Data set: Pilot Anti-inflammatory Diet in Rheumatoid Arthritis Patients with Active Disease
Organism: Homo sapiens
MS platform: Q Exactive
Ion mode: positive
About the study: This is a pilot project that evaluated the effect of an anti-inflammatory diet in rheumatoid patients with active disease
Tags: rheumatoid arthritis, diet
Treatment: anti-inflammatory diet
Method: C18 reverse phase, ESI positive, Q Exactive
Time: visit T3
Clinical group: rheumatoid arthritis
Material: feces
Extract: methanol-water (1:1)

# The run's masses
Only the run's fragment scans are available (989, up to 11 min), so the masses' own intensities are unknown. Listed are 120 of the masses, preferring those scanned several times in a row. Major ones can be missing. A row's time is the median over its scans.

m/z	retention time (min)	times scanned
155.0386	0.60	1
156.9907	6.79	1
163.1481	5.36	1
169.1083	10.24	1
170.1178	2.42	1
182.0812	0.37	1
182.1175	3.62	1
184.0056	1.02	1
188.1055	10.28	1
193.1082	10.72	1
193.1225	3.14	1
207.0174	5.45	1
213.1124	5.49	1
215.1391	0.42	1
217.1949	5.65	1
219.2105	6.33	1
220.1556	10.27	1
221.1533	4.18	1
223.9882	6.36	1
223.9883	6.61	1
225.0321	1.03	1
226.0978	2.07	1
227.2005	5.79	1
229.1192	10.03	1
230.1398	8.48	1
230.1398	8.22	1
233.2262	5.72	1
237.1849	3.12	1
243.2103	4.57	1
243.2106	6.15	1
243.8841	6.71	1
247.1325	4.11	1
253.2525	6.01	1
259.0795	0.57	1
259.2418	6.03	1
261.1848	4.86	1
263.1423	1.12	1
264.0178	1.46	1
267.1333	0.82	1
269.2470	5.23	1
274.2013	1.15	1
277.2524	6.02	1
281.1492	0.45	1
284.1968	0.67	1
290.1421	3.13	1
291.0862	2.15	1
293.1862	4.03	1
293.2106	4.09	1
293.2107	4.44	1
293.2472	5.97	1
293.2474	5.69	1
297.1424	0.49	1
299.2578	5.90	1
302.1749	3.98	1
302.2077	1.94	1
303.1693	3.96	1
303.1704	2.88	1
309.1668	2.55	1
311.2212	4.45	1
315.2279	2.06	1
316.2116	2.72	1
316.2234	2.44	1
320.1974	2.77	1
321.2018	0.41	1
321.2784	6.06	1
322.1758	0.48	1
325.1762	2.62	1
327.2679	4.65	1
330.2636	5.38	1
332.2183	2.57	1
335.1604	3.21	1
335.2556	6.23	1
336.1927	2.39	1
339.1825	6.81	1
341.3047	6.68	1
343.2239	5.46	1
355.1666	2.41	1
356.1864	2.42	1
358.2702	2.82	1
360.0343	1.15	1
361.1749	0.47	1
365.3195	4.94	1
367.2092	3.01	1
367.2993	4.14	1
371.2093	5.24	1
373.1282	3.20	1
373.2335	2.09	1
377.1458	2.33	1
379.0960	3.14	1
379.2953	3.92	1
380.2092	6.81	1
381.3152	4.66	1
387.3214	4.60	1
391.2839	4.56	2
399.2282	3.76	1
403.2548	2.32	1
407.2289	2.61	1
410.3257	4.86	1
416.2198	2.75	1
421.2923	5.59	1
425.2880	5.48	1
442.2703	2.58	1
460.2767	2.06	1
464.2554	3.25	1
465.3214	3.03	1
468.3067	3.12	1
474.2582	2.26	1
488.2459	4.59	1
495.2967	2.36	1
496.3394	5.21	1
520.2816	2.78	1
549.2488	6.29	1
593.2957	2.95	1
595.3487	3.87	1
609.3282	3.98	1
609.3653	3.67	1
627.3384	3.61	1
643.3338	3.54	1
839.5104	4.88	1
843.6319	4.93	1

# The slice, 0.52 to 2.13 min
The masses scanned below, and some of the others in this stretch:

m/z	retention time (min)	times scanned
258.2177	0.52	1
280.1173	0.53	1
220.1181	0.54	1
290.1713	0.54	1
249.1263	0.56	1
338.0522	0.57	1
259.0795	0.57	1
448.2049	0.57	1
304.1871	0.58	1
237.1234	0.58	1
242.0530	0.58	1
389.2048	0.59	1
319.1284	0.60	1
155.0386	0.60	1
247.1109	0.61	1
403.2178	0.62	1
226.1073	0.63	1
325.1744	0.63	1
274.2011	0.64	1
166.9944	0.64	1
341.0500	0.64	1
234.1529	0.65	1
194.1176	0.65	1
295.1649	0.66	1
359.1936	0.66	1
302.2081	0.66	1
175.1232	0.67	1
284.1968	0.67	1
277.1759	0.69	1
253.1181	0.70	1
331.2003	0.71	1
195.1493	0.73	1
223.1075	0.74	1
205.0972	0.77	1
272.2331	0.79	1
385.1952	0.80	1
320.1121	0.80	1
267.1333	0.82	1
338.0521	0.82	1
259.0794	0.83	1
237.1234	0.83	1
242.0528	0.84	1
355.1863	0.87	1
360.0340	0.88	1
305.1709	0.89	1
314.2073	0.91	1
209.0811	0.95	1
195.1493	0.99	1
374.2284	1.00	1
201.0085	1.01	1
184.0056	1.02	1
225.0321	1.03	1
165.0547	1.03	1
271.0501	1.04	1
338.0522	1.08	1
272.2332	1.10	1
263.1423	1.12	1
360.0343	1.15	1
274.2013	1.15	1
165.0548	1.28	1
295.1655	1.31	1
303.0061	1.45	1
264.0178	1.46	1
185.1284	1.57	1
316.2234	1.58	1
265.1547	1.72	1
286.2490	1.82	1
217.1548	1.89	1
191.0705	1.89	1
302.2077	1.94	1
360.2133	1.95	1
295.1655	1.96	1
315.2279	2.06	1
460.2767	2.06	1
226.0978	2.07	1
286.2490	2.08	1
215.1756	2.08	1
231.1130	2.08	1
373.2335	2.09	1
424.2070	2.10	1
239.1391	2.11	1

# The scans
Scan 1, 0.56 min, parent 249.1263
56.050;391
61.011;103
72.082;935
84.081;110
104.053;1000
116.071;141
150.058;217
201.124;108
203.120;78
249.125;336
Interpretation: [M+H]+ of C10H20N2O3S; probably CSCCC(NC(=O)C(N)C(C)C)C(=O)O or a near isomer. Class: Carboxylic acids and derivatives.
Annotated peaks: m/z 56.050 C3H6N+ | m/z 61.011 C2H5S+ | m/z 72.082 C4H10N+ | m/z 84.081 C5H10N+ | m/z 104.053 C4H10NS+ | m/z 116.071 C5H10NO2+ | m/z 150.058 C5H12NO2S+ | m/z 201.124 C9H17N2O3+ | m/z 249.125 C10H21N2O3S+ precursor

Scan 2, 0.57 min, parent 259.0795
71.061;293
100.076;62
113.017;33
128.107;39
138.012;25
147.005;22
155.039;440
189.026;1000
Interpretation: [M+H]+ of C8H14N6S2, probably N=C(N)CCSCc1csc(N=C(N)N)n1. Class: Azoles.
Annotated peaks: m/z 71.061 C3H7N2+ | m/z 155.039 C5H7N4S+ | m/z 189.026 C5H9N4S2+
Possible structures for C8H14N6S2 [M+H]+ (probability): N=C(N)CCSCc1csc(N=C(N)N)n1: 72% | not listed: 28%

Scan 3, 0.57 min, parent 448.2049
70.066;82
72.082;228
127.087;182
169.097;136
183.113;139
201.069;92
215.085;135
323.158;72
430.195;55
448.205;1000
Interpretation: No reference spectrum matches. Formula candidates: C26H30N3O2S+ 0.82. If right, neutral C26H29N3O2S, [M+H]+. If C26H30N3O2S+: fragment formulas: 430.195 C26H28N3OS+, 323.158 C20H23N2S+, 183.113 C9H15N2O2+, 169.097 C8H13N2O2+, 127.087 C6H11N2O+, 72.082 C4H10N+, 70.066 C4H8N+. Precursor loses H2O to 430.195.

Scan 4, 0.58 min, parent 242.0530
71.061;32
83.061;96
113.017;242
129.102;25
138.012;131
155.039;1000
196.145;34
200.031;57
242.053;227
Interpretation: [M+H]+ of C8H11N5S2, probably N#CCCSCc1csc(N=C(N)N)n1. Class: Azoles.
Annotated peaks: m/z 83.061 C4H7N2+ | m/z 113.017 C4H5N2S+ | m/z 138.012 C5H4N3S+ | m/z 155.039 C5H7N4S+ | m/z 200.031 C7H10N3S2+ | m/z 242.053 C8H12N5S2+ precursor
Possible structures for C8H11N5S2 [M+H]+ (probability): N#CCCSCc1csc(N=C(N)N)n1: 73% | not listed: 27%

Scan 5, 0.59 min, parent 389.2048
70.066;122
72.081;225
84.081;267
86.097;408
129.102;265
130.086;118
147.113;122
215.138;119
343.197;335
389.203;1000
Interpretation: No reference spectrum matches. No formula scored well. By mass alone: 147.113 C6H15N2O2+, 130.086 C6H12NO2+, 129.102 C6H13N2O+, 86.097 C5H12N+, 84.081 C5H10N+, 72.081 C4H10N+, 70.066 C4H8N+. Often a marker: 86.097 (leucine or isoleucine immonium), 84.081 (lysine or pipecolate immonium), 70.066 (proline immonium); isomers are possible.

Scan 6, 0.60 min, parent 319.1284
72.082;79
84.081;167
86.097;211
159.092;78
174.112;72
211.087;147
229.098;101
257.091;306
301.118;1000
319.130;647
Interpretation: C16H19N2O5+; most likely C16H18N2O5 as [M+H]+. No structure assigned. A better scan would help confirm this.
Annotated peaks: m/z 72.082 C4H10N+ | m/z 84.081 C5H10N+ | m/z 86.097 C5H12N+ | m/z 159.092 C10H11N2+ | m/z 211.087 C13H11N2O+ | m/z 229.098 C13H13N2O2+ | m/z 301.118 C16H17N2O4+ | m/z 319.130 C16H19N2O5+ precursor
Possible structures for C16H18N2O5 [M+H]+ (probability): 1-(9H-pyrido[3,4-b]indol-1-yl)pentane-1,2,3,4,5-pentol, OCC(O)C(O)C(O)C(O)c1nccc2c1[nH]c1ccccc12 (in silico): 8% | OCc1cc2c([nH]c3ccccc32)c(C(O)C(O)C(O)CO)n1: 4% | 1-(1H-perimidin-2-yl)pentane-1,2,3,4,5-pentol, OCC(O)C(O)C(O)C(O)C1=Nc2cccc3cccc(c23)N1: 3% | not listed: 85%

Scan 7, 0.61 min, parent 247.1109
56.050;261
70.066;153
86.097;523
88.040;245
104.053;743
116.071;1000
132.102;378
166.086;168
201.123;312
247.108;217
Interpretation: Tentatively Methionylproline, CSCCC(N)C(=O)N1CCCC1C(=O)O or a related isomer (C10H18N2O3S, [M+H]+). Class: Carboxylic acids and derivatives.
Annotated peaks: m/z 56.050 C3H6N+ | m/z 70.066 C4H8N+ | m/z 86.097 C5H12N+ | m/z 88.040 C3H6NO2+ | m/z 104.053 C4H10NS+ | m/z 116.071 C5H10NO2+ | m/z 132.102 C6H14NO2+ | m/z 166.086 C9H12NO2+ | m/z 201.123 C9H17N2O3+

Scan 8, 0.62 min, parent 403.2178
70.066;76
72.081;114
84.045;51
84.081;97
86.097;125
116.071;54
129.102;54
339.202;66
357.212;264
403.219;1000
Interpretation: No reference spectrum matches. No formula scored well. Precursor loses CH2O2 to 357.212, CH2O2 + H2O to 339.202. By mass alone: 129.102 C6H13N2O+, 116.071 C5H10NO2+, 86.097 C5H12N+, 84.081 C5H10N+, 84.045 C4H6NO+, 72.081 C4H10N+, 70.066 C4H8N+. Often a marker: 86.097 (leucine or isoleucine immonium), 84.081 (lysine or pipecolate immonium), 84.045 (glutamate or glutamine fragment); isomers are possible.

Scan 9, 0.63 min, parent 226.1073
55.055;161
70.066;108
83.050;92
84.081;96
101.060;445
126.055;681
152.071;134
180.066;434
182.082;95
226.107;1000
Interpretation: C11H16NO4+; most likely C11H15NO4 as [M+H]+. No structure assigned. A better scan would help confirm this.
Annotated peaks: m/z 55.055 C4H7+ | m/z 70.066 C4H8N+ | m/z 83.050 C5H7O+ | m/z 84.081 C5H10N+ | m/z 101.060 C5H9O2+ | m/z 126.055 C6H8NO2+ | m/z 152.071 C8H10NO2+ | m/z 180.066 C9H10NO3+ | m/z 182.082 C9H12NO3+ | m/z 226.107 C11H16NO4+ precursor

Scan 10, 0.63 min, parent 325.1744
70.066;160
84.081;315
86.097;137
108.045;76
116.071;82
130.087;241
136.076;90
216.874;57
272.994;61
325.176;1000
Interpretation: Ion formula probably C16H25N2O5+. A better scan would help confirm this.
Annotated peaks: m/z 70.066 C4H8N+ | m/z 84.081 C5H10N+ | m/z 86.097 C5H12N+ | m/z 108.045 C6H6NO+ | m/z 116.071 C5H10NO2+ | m/z 130.087 C6H12NO2+ | m/z 136.076 C8H10NO+ | m/z 325.176 C16H25N2O5+ precursor

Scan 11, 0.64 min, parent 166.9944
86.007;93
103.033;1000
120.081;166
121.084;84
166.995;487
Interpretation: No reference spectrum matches. Formula candidates: C3H7N2O2S2+ 0.45.

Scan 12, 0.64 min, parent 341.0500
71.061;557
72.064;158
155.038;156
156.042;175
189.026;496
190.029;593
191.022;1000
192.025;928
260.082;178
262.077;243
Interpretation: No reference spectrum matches. No formula scored well. By mass alone: 71.061 C3H7N2+.

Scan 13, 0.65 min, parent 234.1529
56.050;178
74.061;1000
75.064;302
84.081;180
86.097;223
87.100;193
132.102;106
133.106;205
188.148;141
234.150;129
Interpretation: Tentatively Ile-Thr, CCC(C)C(N)C(=O)NC(C(=O)O)C(C)O or a related isomer (C10H20N2O4, [M+H]+). Class: Carboxylic acids and derivatives. The selected precursor is its M+1 isotope peak.

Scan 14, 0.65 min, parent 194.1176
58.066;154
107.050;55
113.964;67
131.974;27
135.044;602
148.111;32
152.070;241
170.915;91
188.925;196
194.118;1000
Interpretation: Tentatively (4-carboxyphenyl)methyl-trimethylazanium, C[N+](C)(C)Cc1ccc(C(=O)O)cc1 (C11H16NO2, [M]+).
Annotated peaks: m/z 58.066 C3H8N+ | m/z 107.050 C7H7O+ | m/z 135.044 C8H7O2+ | m/z 148.111 C10H14N+ | m/z 152.070 C8H10NO2+ | m/z 194.118 C11H16NO2+ precursor
Possible structures for C11H16NO2 [M]+ (probability): (4-carboxyphenyl)methyl-trimethylazanium, C[N+](C)(C)Cc1ccc(C(=O)O)cc1: 64% | (3-carboxyphenyl)methyl-trimethylazanium, C[N+](C)(C)Cc1cccc(C(=O)O)c1: 3% | not listed: 33%

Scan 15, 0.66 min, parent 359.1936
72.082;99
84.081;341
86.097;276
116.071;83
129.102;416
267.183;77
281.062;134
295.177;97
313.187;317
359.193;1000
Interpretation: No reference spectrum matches. Formula candidates: C15H27N4O6+ 0.12. By mass alone: 129.102 C6H13N2O+, 116.071 C5H10NO2+, 86.097 C5H12N+, 84.081 C5H10N+. Often a marker: 86.097 (leucine or isoleucine immonium), 84.081 (lysine or pipecolate immonium); isomers are possible.

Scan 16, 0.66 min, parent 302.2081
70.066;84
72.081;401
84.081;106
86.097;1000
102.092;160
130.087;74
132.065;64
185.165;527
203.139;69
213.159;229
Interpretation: Tentatively Ile-Val-Ala, CCC(C)C(N)C(=O)NC(C(=O)NC(C)C(=O)O)C(C)C or a related isomer (C14H27N3O4, [M+H]+).
Annotated peaks: m/z 70.066 C4H8N+ | m/z 72.081 C4H10N+ | m/z 84.081 C5H10N+ | m/z 86.097 C5H12N+ | m/z 102.092 C5H12NO+ | m/z 130.087 C6H12NO2+ | m/z 132.065 C5H10NO3+ | m/z 185.165 C10H21N2O+ | m/z 203.139 C9H19N2O3+ | m/z 213.159 C11H21N2O2+
Possible structures for C14H27N3O4 [M+H]+ (probability): Ile-Val-Ala, CCC(C)C(N)C(=O)NC(C(=O)NC(C)C(=O)O)C(C)C: 24% | Val-Ile-Ala, CCC(C)C(NC(=O)C(N)C(C)C)C(=O)NC(C)C(=O)O: 4% | Leu-Val-Ala, CC(C)CC(N)C(=O)NC(C(=O)NC(C)C(=O)O)C(C)C: 3% | not listed: 69%

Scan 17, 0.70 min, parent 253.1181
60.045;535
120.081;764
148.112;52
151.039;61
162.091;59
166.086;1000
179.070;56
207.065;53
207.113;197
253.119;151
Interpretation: [M+H]+ of C12H16N2O4: Ser-phe, NC(CO)C(=O)NC(Cc1ccccc1)C(=O)O, or an isomer much like it. Class: Carboxylic acids and derivatives.
Annotated peaks: m/z 60.045 C2H6NO+ | m/z 120.081 C8H10N+ | m/z 148.112 C10H14N+ | m/z 151.039 C8H7O3+ | m/z 162.091 C10H12NO+ | m/z 166.086 C9H12NO2+ | m/z 179.070 C10H11O3+ | m/z 207.065 C11H11O4+ | m/z 207.113 C11H15N2O2+ | m/z 253.119 C12H17N2O4+ precursor

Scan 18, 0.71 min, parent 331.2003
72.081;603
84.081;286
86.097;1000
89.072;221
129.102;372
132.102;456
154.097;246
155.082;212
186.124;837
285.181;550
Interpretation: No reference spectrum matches. No formula scored well. By mass alone: 155.082 C7H11N2O2+, 154.097 C7H12N3O+, 129.102 C6H13N2O+, 89.072 C3H9N2O+, 86.097 C5H12N+, 84.081 C5H10N+, 72.081 C4H10N+. Often a marker: 86.097 (leucine or isoleucine immonium), 84.081 (lysine or pipecolate immonium); isomers are possible.

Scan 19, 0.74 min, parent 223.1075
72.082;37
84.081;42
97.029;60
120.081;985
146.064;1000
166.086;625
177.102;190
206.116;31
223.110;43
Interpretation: [M+H]+ of C11H14N2O3: Glycyl-phenylalanine, NCC(=O)NC(Cc1ccccc1)C(=O)O, or an isomer much like it. Class: Carboxylic acids and derivatives.
Annotated peaks: m/z 84.081 C5H10N+ | m/z 97.029 C5H5O2+ | m/z 120.081 C8H10N+ | m/z 166.086 C9H12NO2+ | m/z 177.102 C10H13N2O+ | m/z 223.110 C11H15N2O3+ precursor

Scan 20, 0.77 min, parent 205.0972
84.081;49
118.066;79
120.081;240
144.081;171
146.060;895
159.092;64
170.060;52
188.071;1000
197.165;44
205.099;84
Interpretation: Tryptophan, C11H12N2O2, [M+H]+, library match (level 2). SMILES NC(Cc1c[nH]c2ccccc12)C(=O)O The isomer O=C(O)CNCc1c[nH]c2ccccc12 fits about as well. Class: Organoheterocyclic compounds / Indoles and derivatives.
Annotated peaks: m/z 118.066 C8H8N+ | m/z 144.081 C10H10N+ | m/z 146.060 C9H8NO+ | m/z 159.092 C10H11N2+ | m/z 170.060 C11H8NO+ | m/z 188.071 C11H10NO2+ | m/z 205.099 C11H13N2O2+ precursor

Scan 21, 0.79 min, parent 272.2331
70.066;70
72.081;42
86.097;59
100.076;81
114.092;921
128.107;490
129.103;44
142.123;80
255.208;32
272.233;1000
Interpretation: Ion formula C14H30N3O2+; adduct and structure open.
Annotated peaks: m/z 70.066 C4H8N+ | m/z 72.081 C4H10N+ | m/z 86.097 C5H12N+ | m/z 100.076 C5H10NO+ | m/z 114.092 C6H12NO+ | m/z 128.107 C7H14NO+ | m/z 129.103 C6H13N2O+ | m/z 142.123 C8H16NO+ | m/z 272.233 C14H30N3O2+ precursor

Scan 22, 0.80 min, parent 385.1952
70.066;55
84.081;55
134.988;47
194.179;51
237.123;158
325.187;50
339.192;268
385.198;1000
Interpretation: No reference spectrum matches. Formula candidates: C18H29N2O7+ 0.34. Precursor loses CH2O2 to 339.192. By mass alone: 84.081 C5H10N+, 70.066 C4H8N+. Often a marker: 84.081 (lysine or pipecolate immonium), 70.066 (proline immonium); isomers are possible.

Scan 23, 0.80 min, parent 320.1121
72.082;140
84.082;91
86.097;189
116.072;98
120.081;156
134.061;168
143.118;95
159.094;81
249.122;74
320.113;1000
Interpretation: Ion formula probably C16H18NO6+. May be an in-source fragment.
Annotated peaks: m/z 72.082 C4H10N+ | m/z 84.082 C5H10N+ | m/z 86.097 C5H12N+ | m/z 116.072 C5H10NO2+ | m/z 120.081 C8H10N+ | m/z 134.061 C8H8NO+ | m/z 320.113 C16H18NO6+ precursor

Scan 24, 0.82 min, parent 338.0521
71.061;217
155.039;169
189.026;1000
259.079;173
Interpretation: [M+H]+ of C8H15N7O2S3: famotidine, NC(N)=Nc1nc(CSCCC(N)=NS(N)(=O)=O)cs1. Class: Azoles.
Annotated peaks: m/z 71.061 C3H7N2+ | m/z 155.039 C5H7N4S+ | m/z 189.026 C5H9N4S2+ | m/z 259.079 C8H15N6S2+
Possible structures for C8H15N7O2S3 [M+H]+ (probability): famotidine, NC(N)=Nc1nc(CSCCC(N)=NS(N)(=O)=O)cs1: 95% | not listed: 5%

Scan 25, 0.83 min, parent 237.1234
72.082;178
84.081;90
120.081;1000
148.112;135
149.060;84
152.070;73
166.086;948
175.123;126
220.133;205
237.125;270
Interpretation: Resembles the [M+H]+ spectrum of Glycyl-L-phenylalanine (NCC(=O)NC(Cc1ccccc1)C(=O)O, m/z 223.1077); the precursor differs by +CH2. So [M+H]+ of C12H16N2O3. Treat the relationship as a lead only.
Annotated peaks: m/z 72.082 C4H10N+ | m/z 84.081 C5H10N+ | m/z 120.081 C8H10N+ | m/z 149.060 C9H9O2+ | m/z 166.086 C9H12NO2+ | m/z 237.125 C12H17N2O3+ precursor

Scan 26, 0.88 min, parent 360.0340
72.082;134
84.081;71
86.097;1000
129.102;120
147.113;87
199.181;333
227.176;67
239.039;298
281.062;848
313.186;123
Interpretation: Comes out with scan 24, and the two masses fit one molecule, C8H15N7O2S3, as [M+H]+ there and [M+Na]+ here. [M+Na]+ of C8H15N7O2S3, probably famotidine, NC(N)=Nc1nc(CSCCC(N)=NS(N)(=O)=O)cs1. Class: Azoles.
Annotated peaks: m/z 72.082 C4H10N+ | m/z 281.062 C8H14N6NaS2+
Possible structures for C8H15N7O2S3 [M+Na]+ (probability): famotidine, NC(N)=Nc1nc(CSCCC(N)=NS(N)(=O)=O)cs1: 71% | not listed: 29%

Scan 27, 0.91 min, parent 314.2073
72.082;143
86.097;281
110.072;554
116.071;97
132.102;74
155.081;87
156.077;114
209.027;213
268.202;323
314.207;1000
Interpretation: Ion formula C15H28N3O4+; adduct and structure open. A better scan would help confirm this.
Annotated peaks: m/z 72.082 C4H10N+ | m/z 86.097 C5H12N+ | m/z 110.072 C5H8N3+ | m/z 116.071 C5H10NO2+ | m/z 132.102 C6H14NO2+ | m/z 155.081 C7H11N2O2+ | m/z 156.077 C6H10N3O2+ | m/z 268.202 C14H26N3O2+ | m/z 314.207 C15H28N3O4+ precursor

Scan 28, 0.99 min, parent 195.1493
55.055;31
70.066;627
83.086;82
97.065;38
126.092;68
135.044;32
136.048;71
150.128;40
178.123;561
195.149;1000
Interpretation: Ion formula C11H19N2O+; adduct and structure open.
Annotated peaks: m/z 55.055 C4H7+ | m/z 70.066 C4H8N+ | m/z 83.086 C6H11+ | m/z 97.065 C6H9O+ | m/z 126.092 C7H12NO+ | m/z 150.128 C10H16N+ | m/z 178.123 C11H16NO+ | m/z 195.149 C11H19N2O+ precursor

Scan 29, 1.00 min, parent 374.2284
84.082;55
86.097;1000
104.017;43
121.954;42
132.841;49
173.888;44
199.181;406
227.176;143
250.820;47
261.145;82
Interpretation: Tentatively Ile-Ile-Glu, CCC(C)C(N)C(=O)NC(C(=O)NC(CCC(=O)O)C(=O)O)C(C)CC or a related isomer (C17H31N3O6, [M+H]+).
Annotated peaks: m/z 84.082 C5H10N+ | m/z 86.097 C5H12N+ | m/z 199.181 C11H23N2O+ | m/z 227.176 C12H23N2O2+ | m/z 261.145 C11H21N2O5+
Possible structures for C17H31N3O6 [M+H]+ (probability): Ile-Ile-Glu, CCC(C)C(N)C(=O)NC(C(=O)NC(CCC(=O)O)C(=O)O)C(C)CC: 16% | Leu-Leu-Glu, CC(C)CC(N)C(=O)NC(CC(C)C)C(=O)NC(CCC(=O)O)C(=O)O: 10% | Ile-Leu-Glu, CCC(C)C(N)C(=O)NC(CC(C)C)C(=O)NC(CCC(=O)O)C(=O)O: 7% | Leu-Ile-Glu, CCC(C)C(NC(=O)C(N)CC(C)C)C(=O)NC(CCC(=O)O)C(=O)O: 5% | not listed: 62%

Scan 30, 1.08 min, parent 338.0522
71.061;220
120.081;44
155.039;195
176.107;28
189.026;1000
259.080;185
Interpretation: [M+H]+ of C8H15N7O2S3: famotidine, NC(N)=Nc1nc(CSCCC(N)=NS(N)(=O)=O)cs1. Class: Azoles.
Annotated peaks: m/z 71.061 C3H7N2+ | m/z 155.039 C5H7N4S+ | m/z 189.026 C5H9N4S2+ | m/z 259.080 C8H15N6S2+
Possible structures for C8H15N7O2S3 [M+H]+ (probability): famotidine, NC(N)=Nc1nc(CSCCC(N)=NS(N)(=O)=O)cs1: 94% | not listed: 6%

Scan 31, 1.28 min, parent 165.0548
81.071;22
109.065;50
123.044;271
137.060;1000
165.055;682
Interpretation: Ion formula C9H9O3+; adduct and structure open.
Annotated peaks: m/z 109.065 C7H9O+ | m/z 123.044 C7H7O2+ | m/z 137.060 C8H9O2+ | m/z 165.055 C9H9O3+ precursor

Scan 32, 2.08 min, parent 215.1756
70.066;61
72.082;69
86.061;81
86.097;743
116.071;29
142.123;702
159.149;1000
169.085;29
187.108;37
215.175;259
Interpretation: [M+H]+ of C11H22N2O2, probably N-[5-(propanoylamino)pentyl]propanamide, CCC(=O)NCCCCCNC(=O)CC. Class: Carboxylic acids and derivatives.
Annotated peaks: m/z 70.066 C4H8N+ | m/z 72.082 C4H10N+ | m/z 86.061 C4H8NO+ | m/z 86.097 C5H12N+ | m/z 142.123 C8H16NO+ | m/z 159.149 C8H19N2O+ | m/z 215.175 C11H23N2O2+ precursor
Possible structures for C11H22N2O2 [M+H]+ (probability): N-[5-(propanoylamino)pentyl]propanamide, CCC(=O)NCCCCCNC(=O)CC: 74% | not listed: 26%

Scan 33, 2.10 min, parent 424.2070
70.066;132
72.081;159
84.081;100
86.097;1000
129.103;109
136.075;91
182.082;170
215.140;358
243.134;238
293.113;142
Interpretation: Tentatively Glu-Leu-Tyr, CC(C)CC(NC(=O)C(N)CCC(=O)O)C(=O)NC(Cc1ccc(O)cc1)C(=O)O or a related isomer (C20H29N3O7, [M+H]+). Class: Polypeptides.
Annotated peaks: m/z 70.066 C4H8N+ | m/z 72.081 C4H10N+ | m/z 84.081 C5H10N+ | m/z 86.097 C5H12N+ | m/z 129.103 C6H13N2O+ | m/z 136.075 C8H10NO+ | m/z 182.082 C9H12NO3+ | m/z 215.140 C10H19N2O3+ | m/z 243.134 C11H19N2O4+ | m/z 293.113 C14H17N2O5+
Possible structures for C20H29N3O7 [M+H]+ (probability): Glu-Leu-Tyr, CC(C)CC(NC(=O)C(N)CCC(=O)O)C(=O)NC(Cc1ccc(O)cc1)C(=O)O: 7% | Leu-Glu-Tyr, CC(C)CC(N)C(=O)NC(CCC(=O)O)C(=O)NC(Cc1ccc(O)cc1)C(=O)O: 5% | Glu-Ile-Tyr, CCC(C)C(NC(=O)C(N)CCC(=O)O)C(=O)NC(Cc1ccc(O)cc1)C(=O)O: 4% | Ile-Glu-Tyr, CCC(C)C(N)C(=O)NC(CCC(=O)O)C(=O)NC(Cc1ccc(O)cc1)C(=O)O: 3% | not listed: 81%

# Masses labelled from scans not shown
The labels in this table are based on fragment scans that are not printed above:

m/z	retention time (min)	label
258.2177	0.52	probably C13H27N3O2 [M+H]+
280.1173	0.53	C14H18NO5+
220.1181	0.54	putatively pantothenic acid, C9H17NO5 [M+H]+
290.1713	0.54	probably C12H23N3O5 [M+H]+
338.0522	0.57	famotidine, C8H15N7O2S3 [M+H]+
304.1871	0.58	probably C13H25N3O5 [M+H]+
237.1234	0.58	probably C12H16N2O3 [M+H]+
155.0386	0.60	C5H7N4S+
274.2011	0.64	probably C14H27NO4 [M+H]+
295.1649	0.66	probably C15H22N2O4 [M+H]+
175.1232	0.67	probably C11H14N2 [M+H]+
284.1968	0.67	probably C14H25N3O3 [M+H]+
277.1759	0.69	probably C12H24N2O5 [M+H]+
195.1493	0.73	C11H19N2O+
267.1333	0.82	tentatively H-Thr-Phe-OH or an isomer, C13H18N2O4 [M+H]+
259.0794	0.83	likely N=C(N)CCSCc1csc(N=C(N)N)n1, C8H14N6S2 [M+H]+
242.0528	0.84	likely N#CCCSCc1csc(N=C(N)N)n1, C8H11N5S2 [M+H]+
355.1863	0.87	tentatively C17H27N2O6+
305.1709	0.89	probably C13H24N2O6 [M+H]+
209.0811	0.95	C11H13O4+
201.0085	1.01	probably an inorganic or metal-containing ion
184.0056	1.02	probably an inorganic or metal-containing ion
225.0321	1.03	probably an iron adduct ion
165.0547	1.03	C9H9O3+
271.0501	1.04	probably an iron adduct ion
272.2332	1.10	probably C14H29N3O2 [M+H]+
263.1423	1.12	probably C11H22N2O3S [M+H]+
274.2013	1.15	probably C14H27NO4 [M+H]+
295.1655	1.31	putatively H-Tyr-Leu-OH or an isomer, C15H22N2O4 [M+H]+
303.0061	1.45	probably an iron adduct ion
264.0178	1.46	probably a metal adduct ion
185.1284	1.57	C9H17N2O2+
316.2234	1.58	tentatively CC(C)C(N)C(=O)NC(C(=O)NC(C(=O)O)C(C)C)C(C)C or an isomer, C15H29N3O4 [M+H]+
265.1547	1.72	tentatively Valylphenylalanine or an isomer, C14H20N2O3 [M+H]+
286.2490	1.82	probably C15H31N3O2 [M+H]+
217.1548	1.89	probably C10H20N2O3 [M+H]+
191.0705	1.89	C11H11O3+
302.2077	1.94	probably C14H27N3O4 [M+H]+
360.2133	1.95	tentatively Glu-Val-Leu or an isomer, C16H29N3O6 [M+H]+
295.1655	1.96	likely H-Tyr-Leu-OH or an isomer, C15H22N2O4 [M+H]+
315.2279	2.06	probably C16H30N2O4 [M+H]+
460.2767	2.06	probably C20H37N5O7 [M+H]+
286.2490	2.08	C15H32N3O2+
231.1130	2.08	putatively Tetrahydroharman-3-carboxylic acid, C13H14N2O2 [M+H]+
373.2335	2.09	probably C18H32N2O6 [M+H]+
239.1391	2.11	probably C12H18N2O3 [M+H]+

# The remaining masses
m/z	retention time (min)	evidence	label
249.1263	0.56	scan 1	likely CSCCC(NC(=O)C(N)C(C)C)C(=O)O or an isomer, C10H20N2O3S [M+H]+
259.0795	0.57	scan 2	likely N=C(N)CCSCc1csc(N=C(N)N)n1, C8H14N6S2 [M+H]+
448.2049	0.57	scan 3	not assigned
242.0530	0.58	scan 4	likely N#CCCSCc1csc(N=C(N)N)n1, C8H11N5S2 [M+H]+
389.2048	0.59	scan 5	not assigned
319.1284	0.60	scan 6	probably C16H18N2O5 [M+H]+
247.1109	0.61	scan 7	tentatively Methionylproline or an isomer, C10H18N2O3S [M+H]+
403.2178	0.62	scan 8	not assigned
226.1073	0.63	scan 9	probably C11H15NO4 [M+H]+
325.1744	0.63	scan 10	tentatively C16H25N2O5+
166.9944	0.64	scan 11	not assigned
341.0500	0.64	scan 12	not assigned
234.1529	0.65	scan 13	perhaps an isotope peak of C10H21N2O4+
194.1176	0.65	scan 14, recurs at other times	tentatively (4-carboxyphenyl)methyl-trimethylazanium, C11H16NO2 [M]+, usually a lab contaminant (perhaps background, or a peak's tail)
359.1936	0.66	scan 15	not assigned
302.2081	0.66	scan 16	tentatively Ile-Val-Ala or an isomer, C14H27N3O4 [M+H]+
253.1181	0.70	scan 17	Ser-phe or an isomer, C12H16N2O4 [M+H]+
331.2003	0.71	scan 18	not assigned
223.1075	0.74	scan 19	Glycyl-phenylalanine or an isomer, C11H14N2O3 [M+H]+
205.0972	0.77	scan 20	putatively Tryptophan or an isomer, C11H12N2O2 [M+H]+
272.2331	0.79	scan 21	C14H30N3O2+
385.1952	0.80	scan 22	not assigned
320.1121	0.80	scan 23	tentatively C16H18NO6+
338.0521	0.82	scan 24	famotidine, C8H15N7O2S3 [M+H]+
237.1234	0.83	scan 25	probably C12H16N2O3 [M+H]+
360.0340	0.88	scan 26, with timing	probably [M+Na]+ of the molecule that gives 338.0521 (famotidine)
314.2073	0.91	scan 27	probably C15H28N3O4+
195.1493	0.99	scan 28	C11H19N2O+
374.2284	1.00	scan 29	tentatively Ile-Ile-Glu or an isomer, C17H31N3O6 [M+H]+
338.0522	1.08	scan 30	famotidine, C8H15N7O2S3 [M+H]+
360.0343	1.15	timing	probably [M+Na]+ of the molecule that gives 338.0522 (famotidine)
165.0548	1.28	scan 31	C9H9O3+
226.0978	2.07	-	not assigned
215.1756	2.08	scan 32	likely N-[5-(propanoylamino)pentyl]propanamide, C11H22N2O2 [M+H]+, usually a lab contaminant
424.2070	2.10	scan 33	tentatively Glu-Leu-Tyr or an isomer, C20H29N3O7 [M+H]+

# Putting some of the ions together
- At 0.82 min, 2 masses probably come from one molecule, famotidine (C8H15N7O2S3): 338.0521 [M+H]+ and 360.0340 [M+Na]+.
- At 1.08 min, 2 masses probably come from one molecule, famotidine (C8H15N7O2S3): 338.0522 [M+H]+ and 360.0343 [M+Na]+.